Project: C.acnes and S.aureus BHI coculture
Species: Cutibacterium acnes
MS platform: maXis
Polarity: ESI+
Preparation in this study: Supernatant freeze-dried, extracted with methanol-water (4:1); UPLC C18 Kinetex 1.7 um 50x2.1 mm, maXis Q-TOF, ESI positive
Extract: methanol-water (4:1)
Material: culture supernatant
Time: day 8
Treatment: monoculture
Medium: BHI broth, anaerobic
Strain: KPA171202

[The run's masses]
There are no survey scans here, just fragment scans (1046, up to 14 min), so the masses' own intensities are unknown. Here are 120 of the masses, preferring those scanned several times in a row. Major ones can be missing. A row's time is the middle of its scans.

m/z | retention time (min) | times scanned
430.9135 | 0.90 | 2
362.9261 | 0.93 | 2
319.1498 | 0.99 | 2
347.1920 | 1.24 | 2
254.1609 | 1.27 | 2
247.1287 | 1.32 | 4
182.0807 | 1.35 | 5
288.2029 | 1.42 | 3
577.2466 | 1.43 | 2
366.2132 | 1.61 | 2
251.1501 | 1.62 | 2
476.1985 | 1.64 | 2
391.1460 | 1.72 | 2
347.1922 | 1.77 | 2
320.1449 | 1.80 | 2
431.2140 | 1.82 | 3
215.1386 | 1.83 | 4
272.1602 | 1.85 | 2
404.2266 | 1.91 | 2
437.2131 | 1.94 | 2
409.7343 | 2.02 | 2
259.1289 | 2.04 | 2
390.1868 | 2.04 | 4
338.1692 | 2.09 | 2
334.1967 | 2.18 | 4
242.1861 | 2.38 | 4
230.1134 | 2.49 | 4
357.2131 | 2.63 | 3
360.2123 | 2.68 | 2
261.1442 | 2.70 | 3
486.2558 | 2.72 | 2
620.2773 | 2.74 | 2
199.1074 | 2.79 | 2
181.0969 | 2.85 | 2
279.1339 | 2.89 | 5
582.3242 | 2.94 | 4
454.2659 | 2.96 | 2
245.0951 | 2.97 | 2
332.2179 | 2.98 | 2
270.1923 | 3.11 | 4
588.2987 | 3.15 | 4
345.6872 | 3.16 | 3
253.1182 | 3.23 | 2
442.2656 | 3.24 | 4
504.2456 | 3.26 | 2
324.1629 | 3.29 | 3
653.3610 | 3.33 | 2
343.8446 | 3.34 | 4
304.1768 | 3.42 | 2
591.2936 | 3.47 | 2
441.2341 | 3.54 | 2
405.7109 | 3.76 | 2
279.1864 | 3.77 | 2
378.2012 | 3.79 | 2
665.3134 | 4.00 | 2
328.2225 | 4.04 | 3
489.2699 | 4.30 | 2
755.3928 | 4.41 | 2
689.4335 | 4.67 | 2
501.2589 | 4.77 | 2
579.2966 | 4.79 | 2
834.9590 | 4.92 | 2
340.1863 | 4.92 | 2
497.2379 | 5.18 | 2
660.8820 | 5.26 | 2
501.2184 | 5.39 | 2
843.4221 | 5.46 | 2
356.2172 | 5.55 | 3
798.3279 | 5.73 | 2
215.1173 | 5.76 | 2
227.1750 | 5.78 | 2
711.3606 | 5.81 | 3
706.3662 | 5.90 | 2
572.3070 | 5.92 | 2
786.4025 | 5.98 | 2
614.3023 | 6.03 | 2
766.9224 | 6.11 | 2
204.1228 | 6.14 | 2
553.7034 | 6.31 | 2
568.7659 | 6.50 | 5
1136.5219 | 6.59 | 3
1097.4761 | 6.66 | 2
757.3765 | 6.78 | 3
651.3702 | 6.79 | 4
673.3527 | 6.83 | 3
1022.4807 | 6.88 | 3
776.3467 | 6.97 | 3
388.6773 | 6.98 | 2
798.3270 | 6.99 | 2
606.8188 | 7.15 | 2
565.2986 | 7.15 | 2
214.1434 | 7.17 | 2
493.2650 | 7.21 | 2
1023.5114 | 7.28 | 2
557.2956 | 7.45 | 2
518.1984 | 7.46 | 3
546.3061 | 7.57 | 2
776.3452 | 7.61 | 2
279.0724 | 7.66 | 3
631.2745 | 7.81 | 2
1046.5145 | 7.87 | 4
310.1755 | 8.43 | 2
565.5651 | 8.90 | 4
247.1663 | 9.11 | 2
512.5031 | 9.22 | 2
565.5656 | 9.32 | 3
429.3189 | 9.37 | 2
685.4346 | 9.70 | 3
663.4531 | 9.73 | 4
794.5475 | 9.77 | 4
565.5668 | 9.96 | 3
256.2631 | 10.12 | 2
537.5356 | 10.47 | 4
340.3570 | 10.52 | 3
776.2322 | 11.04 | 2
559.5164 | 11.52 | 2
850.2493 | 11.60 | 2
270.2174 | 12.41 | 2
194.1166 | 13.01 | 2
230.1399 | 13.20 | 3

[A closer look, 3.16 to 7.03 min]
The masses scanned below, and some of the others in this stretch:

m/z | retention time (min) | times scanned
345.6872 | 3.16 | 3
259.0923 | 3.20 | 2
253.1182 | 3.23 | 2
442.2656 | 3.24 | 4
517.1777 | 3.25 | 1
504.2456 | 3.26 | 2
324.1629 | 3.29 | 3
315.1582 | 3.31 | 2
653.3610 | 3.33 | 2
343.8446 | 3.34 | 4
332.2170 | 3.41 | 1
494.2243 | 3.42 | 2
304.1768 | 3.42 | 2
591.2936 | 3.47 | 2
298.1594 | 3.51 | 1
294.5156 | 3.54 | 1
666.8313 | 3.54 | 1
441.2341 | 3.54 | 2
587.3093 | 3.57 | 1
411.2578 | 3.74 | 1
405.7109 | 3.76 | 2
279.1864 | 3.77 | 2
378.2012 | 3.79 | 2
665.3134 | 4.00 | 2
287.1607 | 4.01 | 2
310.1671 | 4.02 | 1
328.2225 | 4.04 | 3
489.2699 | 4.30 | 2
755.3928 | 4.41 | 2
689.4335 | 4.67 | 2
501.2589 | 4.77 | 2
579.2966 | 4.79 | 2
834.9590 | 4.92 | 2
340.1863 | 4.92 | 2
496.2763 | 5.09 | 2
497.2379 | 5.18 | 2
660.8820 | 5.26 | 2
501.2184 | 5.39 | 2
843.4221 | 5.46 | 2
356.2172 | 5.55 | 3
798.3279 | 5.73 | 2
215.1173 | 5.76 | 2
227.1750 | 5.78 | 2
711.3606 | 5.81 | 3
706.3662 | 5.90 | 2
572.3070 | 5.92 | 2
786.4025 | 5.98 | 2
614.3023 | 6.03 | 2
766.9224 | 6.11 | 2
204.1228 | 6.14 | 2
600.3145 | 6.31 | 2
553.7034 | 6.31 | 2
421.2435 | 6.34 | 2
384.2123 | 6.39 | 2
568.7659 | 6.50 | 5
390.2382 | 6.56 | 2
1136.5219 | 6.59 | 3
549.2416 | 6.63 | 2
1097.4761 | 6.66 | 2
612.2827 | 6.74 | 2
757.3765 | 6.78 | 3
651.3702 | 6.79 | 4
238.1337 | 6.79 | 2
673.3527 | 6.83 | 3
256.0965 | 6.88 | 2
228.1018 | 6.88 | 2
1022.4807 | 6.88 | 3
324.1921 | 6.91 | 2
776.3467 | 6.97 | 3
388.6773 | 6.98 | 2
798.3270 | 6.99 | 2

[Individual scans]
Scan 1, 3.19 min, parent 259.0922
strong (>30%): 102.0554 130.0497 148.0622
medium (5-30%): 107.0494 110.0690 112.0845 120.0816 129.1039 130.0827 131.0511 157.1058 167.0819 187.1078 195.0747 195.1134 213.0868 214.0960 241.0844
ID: Tentative composition C10H15N2O6+. This scan alone may not settle the call. (p = 0.80).
Peak formulas, by exact mass:
m/z 102.0554 C4H8NO2+
m/z 107.0494 C7H7O+
m/z 130.0497 C5H8NO3+
m/z 148.0622 C8H8N2O+•
m/z 187.1078 C8H15N2O3+ loss of C2O3
m/z 195.0747 C9H11N2O3+ loss of CH2O2 + H2O
m/z 213.0868 C9H13N2O4+ loss of CH2O2

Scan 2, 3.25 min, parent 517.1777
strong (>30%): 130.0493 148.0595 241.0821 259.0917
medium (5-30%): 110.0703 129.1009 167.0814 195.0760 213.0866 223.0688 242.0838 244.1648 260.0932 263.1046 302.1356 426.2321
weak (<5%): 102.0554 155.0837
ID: Tentative composition C20H29N4O12+. (p = 0.68).
Peak formulas, by exact mass:
m/z 102.0554 C4H8NO2+
m/z 110.0703 C5H8N3+
m/z 129.1009 C6H13N2O+
m/z 130.0493 C5H8NO3+
m/z 148.0595 C5H10NO4+
m/z 167.0814 C8H11N2O2+
m/z 195.0760 C9H11N2O3+
m/z 213.0866 C9H13N2O4+
m/z 244.1648 C11H22N3O3+
m/z 259.0917 C10H15N2O6+
m/z 263.1046 C18H15O2+

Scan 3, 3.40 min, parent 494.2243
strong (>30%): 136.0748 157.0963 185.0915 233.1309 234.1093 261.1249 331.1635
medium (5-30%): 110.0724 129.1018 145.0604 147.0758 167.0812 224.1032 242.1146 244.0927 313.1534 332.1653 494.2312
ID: Tentatively CC(NC(=O)CNC(=O)C(CO)NC(=O)C1CCCN1C(=O)C(N)Cc1ccc(O)cc1)C(=O)O or a related isomer (C22H31N5O8, [M+H]+). (p = 0.69).
Peak formulas, by exact mass:
m/z 129.1018 C6H13N2O+
m/z 136.0748 C8H10NO+
m/z 145.0604 C5H9N2O3+
m/z 147.0758 C5H11N2O3+
m/z 157.0963 C7H13N2O2+
m/z 167.0812 C8H11N2O2+
m/z 185.0915 C8H13N2O3+
m/z 224.1032 C12H16O4+•
m/z 233.1309 C18H17+
m/z 261.1249 C17H15N3+•
m/z 313.1534 C18H21N2O3+
m/z 331.1635 C18H23N2O4+

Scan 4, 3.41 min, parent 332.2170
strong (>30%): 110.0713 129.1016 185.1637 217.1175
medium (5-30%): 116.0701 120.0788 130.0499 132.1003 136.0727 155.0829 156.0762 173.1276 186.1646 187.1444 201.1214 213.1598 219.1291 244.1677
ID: Tentative composition C15H30N3O5+. (p = 0.66).
Peak formulas, by exact mass:
m/z 110.0713 C5H8N3+
m/z 116.0701 C5H10NO2+
m/z 129.1016 C6H13N2O+
m/z 130.0499 C5H8NO3+
m/z 132.1003 C6H14NO2+
m/z 156.0762 C6H10N3O2+
m/z 173.1276 C8H17N2O2+
m/z 185.1637 C10H21N2O+
m/z 213.1598 C11H21N2O2+
m/z 217.1175 C9H17N2O4+
Possible structures for C15H29N3O5 [M+H]+ (probability):
Thr-Val-Leu, CC(C)CC(NC(=O)C(NC(=O)C(N)C(C)O)C(C)C)C(=O)O 9%
Leu-Val-Thr, CC(C)CC(N)C(=O)NC(C(=O)NC(C(=O)O)C(C)O)C(C)C 4%
none of these 87%

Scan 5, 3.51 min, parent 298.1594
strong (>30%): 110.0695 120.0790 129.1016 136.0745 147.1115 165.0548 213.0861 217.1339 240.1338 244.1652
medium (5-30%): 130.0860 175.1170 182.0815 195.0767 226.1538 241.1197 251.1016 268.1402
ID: Small ions: 147.1115 C6H15N2O2+, 130.0860 C6H12NO2+, 129.1016 C6H13N2O+. No formula scored well. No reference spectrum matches.

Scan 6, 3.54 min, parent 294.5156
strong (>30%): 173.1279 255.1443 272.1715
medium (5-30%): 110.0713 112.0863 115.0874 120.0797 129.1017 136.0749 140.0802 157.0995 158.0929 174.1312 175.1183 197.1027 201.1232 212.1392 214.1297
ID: No formula scored well. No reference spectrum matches.

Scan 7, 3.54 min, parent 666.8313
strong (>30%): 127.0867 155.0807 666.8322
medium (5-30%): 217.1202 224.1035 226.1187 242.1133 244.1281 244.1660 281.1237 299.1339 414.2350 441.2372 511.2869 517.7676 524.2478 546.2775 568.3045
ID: Small ions: 155.0807 C7H11N2O2+, 127.0867 C6H11N2O+. No formula scored well. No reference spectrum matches.

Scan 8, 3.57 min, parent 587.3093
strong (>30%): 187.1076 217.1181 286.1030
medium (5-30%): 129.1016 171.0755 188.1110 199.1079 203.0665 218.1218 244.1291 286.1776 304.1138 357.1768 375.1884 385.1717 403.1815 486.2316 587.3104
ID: Small ions: 171.0755 C7H11N2O3+, 129.1016 C6H13N2O+. No formula scored well. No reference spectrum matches.

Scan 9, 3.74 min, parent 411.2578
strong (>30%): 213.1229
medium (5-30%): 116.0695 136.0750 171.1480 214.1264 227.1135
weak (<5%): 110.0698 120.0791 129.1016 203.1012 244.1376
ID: [M+H]+ of C20H34N4O5; probably CC(C)C(N)C(=O)NC(C(=O)N1CCCC1C(=O)N1CCCC1C(=O)O)C(C)C or a near isomer. (p = 0.76). Class: Polypeptides.
Peak formulas, by exact mass:
m/z 116.0695 C5H10NO2+
m/z 129.1016 C6H13N2O+
m/z 136.0750 C8H10NO+
m/z 171.1480 C9H19N2O+
m/z 203.1012 C8H15N2O4+
m/z 213.1229 C10H17N2O3+
m/z 227.1135 C9H15N4O3+

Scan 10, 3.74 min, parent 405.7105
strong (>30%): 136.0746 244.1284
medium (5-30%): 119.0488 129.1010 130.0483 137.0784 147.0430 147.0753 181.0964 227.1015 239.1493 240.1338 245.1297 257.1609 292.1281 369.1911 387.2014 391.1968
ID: Small ions: 147.0753 C5H11N2O3+. No formula scored well. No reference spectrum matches.

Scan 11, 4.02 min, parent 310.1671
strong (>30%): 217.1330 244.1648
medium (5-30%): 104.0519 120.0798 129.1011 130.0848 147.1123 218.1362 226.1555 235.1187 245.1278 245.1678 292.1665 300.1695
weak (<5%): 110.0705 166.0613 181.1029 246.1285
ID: Small ions: 120.0798 C8H10N+. No formula scored well. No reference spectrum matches.

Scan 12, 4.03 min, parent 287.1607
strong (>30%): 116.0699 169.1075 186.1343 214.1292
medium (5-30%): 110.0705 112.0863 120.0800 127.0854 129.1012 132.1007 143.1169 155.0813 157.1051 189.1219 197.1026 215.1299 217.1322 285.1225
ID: Small ions: 169.1075 C7H13N4O+, 155.0813 C7H11N2O2+, 120.0800 C8H10N+, 116.0699 C5H10NO2+, 112.0863 C5H10N3+, 110.0705 C5H8N3+. Often a marker: 120.0800 (phenylalanine immonium); isomers are possible. No formula scored well. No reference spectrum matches.

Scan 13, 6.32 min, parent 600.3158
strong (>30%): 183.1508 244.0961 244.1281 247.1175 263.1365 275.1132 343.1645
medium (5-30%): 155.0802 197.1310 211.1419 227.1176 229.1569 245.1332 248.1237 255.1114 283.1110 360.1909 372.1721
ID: No formula scored well. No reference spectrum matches.

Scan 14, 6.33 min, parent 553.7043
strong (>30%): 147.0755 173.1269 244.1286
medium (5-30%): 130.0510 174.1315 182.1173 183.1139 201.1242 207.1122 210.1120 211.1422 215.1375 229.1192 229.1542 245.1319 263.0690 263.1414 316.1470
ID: Small ions: 147.0755 C5H11N2O3+. No formula scored well. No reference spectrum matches.

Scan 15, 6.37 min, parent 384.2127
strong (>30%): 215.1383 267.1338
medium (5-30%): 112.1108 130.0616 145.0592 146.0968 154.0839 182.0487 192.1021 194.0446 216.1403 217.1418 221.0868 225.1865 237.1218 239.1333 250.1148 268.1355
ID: Tentative composition C18H30N3O6+. (p = 0.58).
Peak formulas, by exact mass:
m/z 112.1108 C7H14N+
m/z 145.0592 C5H9N2O3+
m/z 194.0446 C9H8NO4+
m/z 215.1383 C10H19N2O3+
m/z 237.1218 C12H17N2O3+
m/z 267.1338 C13H19N2O4+

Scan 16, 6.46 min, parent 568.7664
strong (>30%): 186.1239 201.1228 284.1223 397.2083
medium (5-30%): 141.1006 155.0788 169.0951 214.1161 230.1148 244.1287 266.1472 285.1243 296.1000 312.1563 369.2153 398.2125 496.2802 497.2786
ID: No formula scored well. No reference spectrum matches.

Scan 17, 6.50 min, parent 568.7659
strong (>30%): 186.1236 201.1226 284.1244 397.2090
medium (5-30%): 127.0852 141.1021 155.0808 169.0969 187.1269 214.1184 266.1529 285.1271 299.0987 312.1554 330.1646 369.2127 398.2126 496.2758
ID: Small ions: 155.0808 C7H11N2O2+, 141.1021 C7H13N2O+. No formula scored well. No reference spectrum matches.

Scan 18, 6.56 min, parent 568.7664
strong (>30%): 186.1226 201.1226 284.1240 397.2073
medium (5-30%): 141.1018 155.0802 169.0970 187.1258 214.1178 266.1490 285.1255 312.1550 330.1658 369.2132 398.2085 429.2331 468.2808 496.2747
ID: Small ions: 141.1018 C7H13N2O+. No formula scored well. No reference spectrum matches.

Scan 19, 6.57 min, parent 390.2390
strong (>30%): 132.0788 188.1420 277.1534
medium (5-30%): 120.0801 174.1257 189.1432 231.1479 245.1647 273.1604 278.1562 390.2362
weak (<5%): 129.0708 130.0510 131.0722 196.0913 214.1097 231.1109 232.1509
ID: Tentative composition C21H32N3O4+. (p = 0.78).
Peak formulas, by exact mass:
m/z 120.0801 C8H10N+
m/z 188.1420 C13H18N+
m/z 231.1479 C14H19N2O+
m/z 245.1647 C15H21N2O+
m/z 277.1534 C15H21N2O3+
m/z 390.2362 C21H32N3O4+ (precursor)

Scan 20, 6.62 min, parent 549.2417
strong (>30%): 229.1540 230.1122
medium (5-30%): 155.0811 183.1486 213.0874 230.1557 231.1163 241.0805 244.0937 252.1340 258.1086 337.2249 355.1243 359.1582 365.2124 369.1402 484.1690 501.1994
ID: Small ions: 155.0811 C7H11N2O2+. No formula scored well. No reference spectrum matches.

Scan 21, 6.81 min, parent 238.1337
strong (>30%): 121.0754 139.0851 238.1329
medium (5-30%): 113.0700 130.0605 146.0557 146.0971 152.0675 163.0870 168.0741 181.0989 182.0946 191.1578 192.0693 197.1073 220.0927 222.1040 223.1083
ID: Likely formula C15H15N3 ([M+H]+, ion C15H16N3+).

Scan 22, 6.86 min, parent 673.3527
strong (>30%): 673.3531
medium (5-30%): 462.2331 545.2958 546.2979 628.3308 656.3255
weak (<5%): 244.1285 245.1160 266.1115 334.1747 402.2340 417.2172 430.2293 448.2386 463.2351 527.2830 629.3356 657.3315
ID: Likely formula C31H50N6O9 ([M+Na]+, ion C31H50N6NaO9+). (p = 0.78).
Peak formulas, by exact mass:
m/z 244.1285 C10H18N3O4+
m/z 245.1160 C15H17O3+
m/z 266.1115 C12H16N3O4+
m/z 545.2958 C28H41N4O7+
m/z 628.3308 C30H47N5NaO8+ loss of CH3NO
m/z 656.3255 C31H47N5NaO9+ loss of NH3
m/z 673.3531 C31H50N6NaO9+ (precursor)

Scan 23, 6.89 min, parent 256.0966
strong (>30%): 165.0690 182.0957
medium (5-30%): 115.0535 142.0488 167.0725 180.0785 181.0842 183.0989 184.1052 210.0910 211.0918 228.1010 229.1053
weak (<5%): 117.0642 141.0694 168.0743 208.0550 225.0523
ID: Tentatively O=Cc1ccc2n1C(Cc1ccccc1)C(=O)OC2 (C15H13NO3, [M+H]+). (p = 0.62).
Peak formulas, by exact mass:
m/z 115.0535 C9H7+
m/z 142.0488 C6H8NO3+
m/z 165.0690 C13H9+ loss of C2H5NO3
m/z 167.0725 C12H9N+•
m/z 182.0957 C13H12N+ loss of C2H2O3
m/z 210.0910 C14H12NO+ loss of CH2O2
m/z 228.1010 C14H14NO2+ loss of CO
Possible structures for C15H13NO3 [M+H]+ (probability):
O=Cc1ccc2n1C(Cc1ccccc1)C(=O)OC2 62%
O=C(O)Cc1cc2c([nH]1)C(=O)c1ccccc1CC2 4%
none of these 34%

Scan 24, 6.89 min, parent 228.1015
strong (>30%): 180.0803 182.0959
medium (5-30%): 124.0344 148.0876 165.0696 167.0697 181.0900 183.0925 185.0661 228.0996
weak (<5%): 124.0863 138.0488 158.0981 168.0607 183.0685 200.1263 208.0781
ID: Likely formula C14H13NO2 ([M+H]+, ion C14H14NO2+). This scan alone may not settle the call. (p = 0.92).
Peak formulas, by exact mass:
m/z 165.0696 C13H9+ loss of CH5NO2
m/z 180.0803 C13H10N+ loss of CH4O2
m/z 182.0959 C13H12N+ loss of CH2O2
m/z 228.0996 C14H14NO2+ (precursor)

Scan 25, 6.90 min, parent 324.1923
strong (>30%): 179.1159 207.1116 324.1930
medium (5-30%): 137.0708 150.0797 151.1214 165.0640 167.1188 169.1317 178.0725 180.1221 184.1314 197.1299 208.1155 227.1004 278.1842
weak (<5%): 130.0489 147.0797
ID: Tentative composition C16H26N3O4+. This scan alone may not settle the call.

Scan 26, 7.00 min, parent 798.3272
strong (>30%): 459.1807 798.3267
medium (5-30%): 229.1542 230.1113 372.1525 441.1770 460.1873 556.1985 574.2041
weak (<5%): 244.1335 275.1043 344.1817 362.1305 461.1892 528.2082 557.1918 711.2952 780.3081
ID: Likely formula C35H49N7O13 ([M+Na]+, ion C35H49N7NaO13+). This ion alone may not settle the call. (p = 0.86).
Peak formulas, by exact mass:
m/z 230.1113 C8H13N7Na+
m/z 798.3267 C35H49N7NaO13+ (precursor)

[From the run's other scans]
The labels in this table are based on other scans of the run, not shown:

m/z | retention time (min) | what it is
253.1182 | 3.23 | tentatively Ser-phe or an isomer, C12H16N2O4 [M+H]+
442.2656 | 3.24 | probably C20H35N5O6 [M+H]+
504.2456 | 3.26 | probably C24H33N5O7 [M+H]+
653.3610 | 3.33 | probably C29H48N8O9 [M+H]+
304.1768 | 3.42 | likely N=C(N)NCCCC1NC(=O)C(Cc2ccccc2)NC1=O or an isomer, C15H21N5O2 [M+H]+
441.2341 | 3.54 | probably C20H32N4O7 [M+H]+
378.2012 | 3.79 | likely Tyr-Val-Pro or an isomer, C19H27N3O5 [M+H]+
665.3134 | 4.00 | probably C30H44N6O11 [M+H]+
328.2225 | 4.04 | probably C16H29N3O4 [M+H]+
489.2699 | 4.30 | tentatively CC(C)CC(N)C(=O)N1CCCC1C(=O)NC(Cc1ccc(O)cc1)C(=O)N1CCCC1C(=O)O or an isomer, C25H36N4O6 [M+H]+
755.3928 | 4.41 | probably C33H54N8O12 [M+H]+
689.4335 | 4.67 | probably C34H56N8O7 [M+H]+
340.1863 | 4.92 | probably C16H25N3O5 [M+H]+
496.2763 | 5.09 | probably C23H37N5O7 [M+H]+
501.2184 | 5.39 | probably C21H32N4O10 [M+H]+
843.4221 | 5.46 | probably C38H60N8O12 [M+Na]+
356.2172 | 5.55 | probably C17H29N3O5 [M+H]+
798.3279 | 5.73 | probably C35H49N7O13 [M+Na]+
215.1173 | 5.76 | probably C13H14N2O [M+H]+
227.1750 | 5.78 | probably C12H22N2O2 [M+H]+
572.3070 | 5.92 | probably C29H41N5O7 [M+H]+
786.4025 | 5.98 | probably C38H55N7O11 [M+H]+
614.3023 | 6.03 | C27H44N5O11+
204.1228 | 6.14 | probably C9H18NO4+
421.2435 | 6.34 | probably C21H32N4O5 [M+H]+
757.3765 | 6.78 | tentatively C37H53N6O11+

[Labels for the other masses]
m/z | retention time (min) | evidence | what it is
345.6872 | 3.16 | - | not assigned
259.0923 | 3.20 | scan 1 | tentatively C10H15N2O6+
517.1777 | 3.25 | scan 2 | tentatively C20H29N4O12+
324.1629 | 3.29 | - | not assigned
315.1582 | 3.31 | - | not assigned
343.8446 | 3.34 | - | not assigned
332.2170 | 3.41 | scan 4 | tentatively C15H30N3O5+
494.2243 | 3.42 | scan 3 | tentatively CC(NC(=O)CNC(=O)C(CO)NC(=O)C1CCCN1C(=O)C(N)Cc1ccc(O)cc1)C(=O)O or an isomer, C22H31N5O8 [M+H]+
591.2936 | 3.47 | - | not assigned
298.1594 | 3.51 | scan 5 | not assigned
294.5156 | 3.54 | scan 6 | not assigned
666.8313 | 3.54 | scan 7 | not assigned
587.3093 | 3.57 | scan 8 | not assigned
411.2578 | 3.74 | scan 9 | likely CC(C)C(N)C(=O)NC(C(=O)N1CCCC1C(=O)N1CCCC1C(=O)O)C(C)C or an isomer, C20H34N4O5 [M+H]+
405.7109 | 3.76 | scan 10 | not assigned
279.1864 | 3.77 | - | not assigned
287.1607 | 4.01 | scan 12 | not assigned
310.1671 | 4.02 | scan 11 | not assigned
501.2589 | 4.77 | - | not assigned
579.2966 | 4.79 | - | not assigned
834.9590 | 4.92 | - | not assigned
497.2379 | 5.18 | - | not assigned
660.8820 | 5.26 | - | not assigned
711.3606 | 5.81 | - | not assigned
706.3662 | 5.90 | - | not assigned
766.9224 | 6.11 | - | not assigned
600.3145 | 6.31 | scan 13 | not assigned
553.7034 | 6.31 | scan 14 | not assigned
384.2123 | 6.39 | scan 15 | tentatively C18H30N3O6+
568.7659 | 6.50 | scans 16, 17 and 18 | not assigned
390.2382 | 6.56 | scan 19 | tentatively C21H32N3O4+
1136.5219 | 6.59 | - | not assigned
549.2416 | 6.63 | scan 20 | not assigned
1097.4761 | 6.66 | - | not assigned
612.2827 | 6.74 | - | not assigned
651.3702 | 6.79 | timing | probably [M+H]+ of the molecule that gives 673.3527 (C31H50N6O9)
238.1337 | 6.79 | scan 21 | probably C15H15N3 [M+H]+
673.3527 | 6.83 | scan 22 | probably C31H50N6O9 [M+Na]+
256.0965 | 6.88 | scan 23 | tentatively O=Cc1ccc2n1C(Cc1ccccc1)C(=O)OC2, C15H13NO3 [M+H]+
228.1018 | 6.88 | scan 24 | probably C14H13NO2 [M+H]+
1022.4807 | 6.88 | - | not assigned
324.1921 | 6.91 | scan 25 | tentatively C16H26N3O4+
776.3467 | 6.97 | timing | probably [M+H]+ of the molecule that gives 798.3270 (C35H49N7O13)
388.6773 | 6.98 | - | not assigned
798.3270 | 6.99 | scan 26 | probably C35H49N7O13 [M+Na]+

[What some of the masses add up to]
- At 6.83 min, 2 masses probably come from one molecule, C31H50N6O9: 673.3527 [M+Na]+ and 651.3702 [M+H]+.
- At 6.99 min, 2 masses probably come from one molecule, C35H49N7O13: 798.3270 [M+Na]+ and 776.3467 [M+H]+.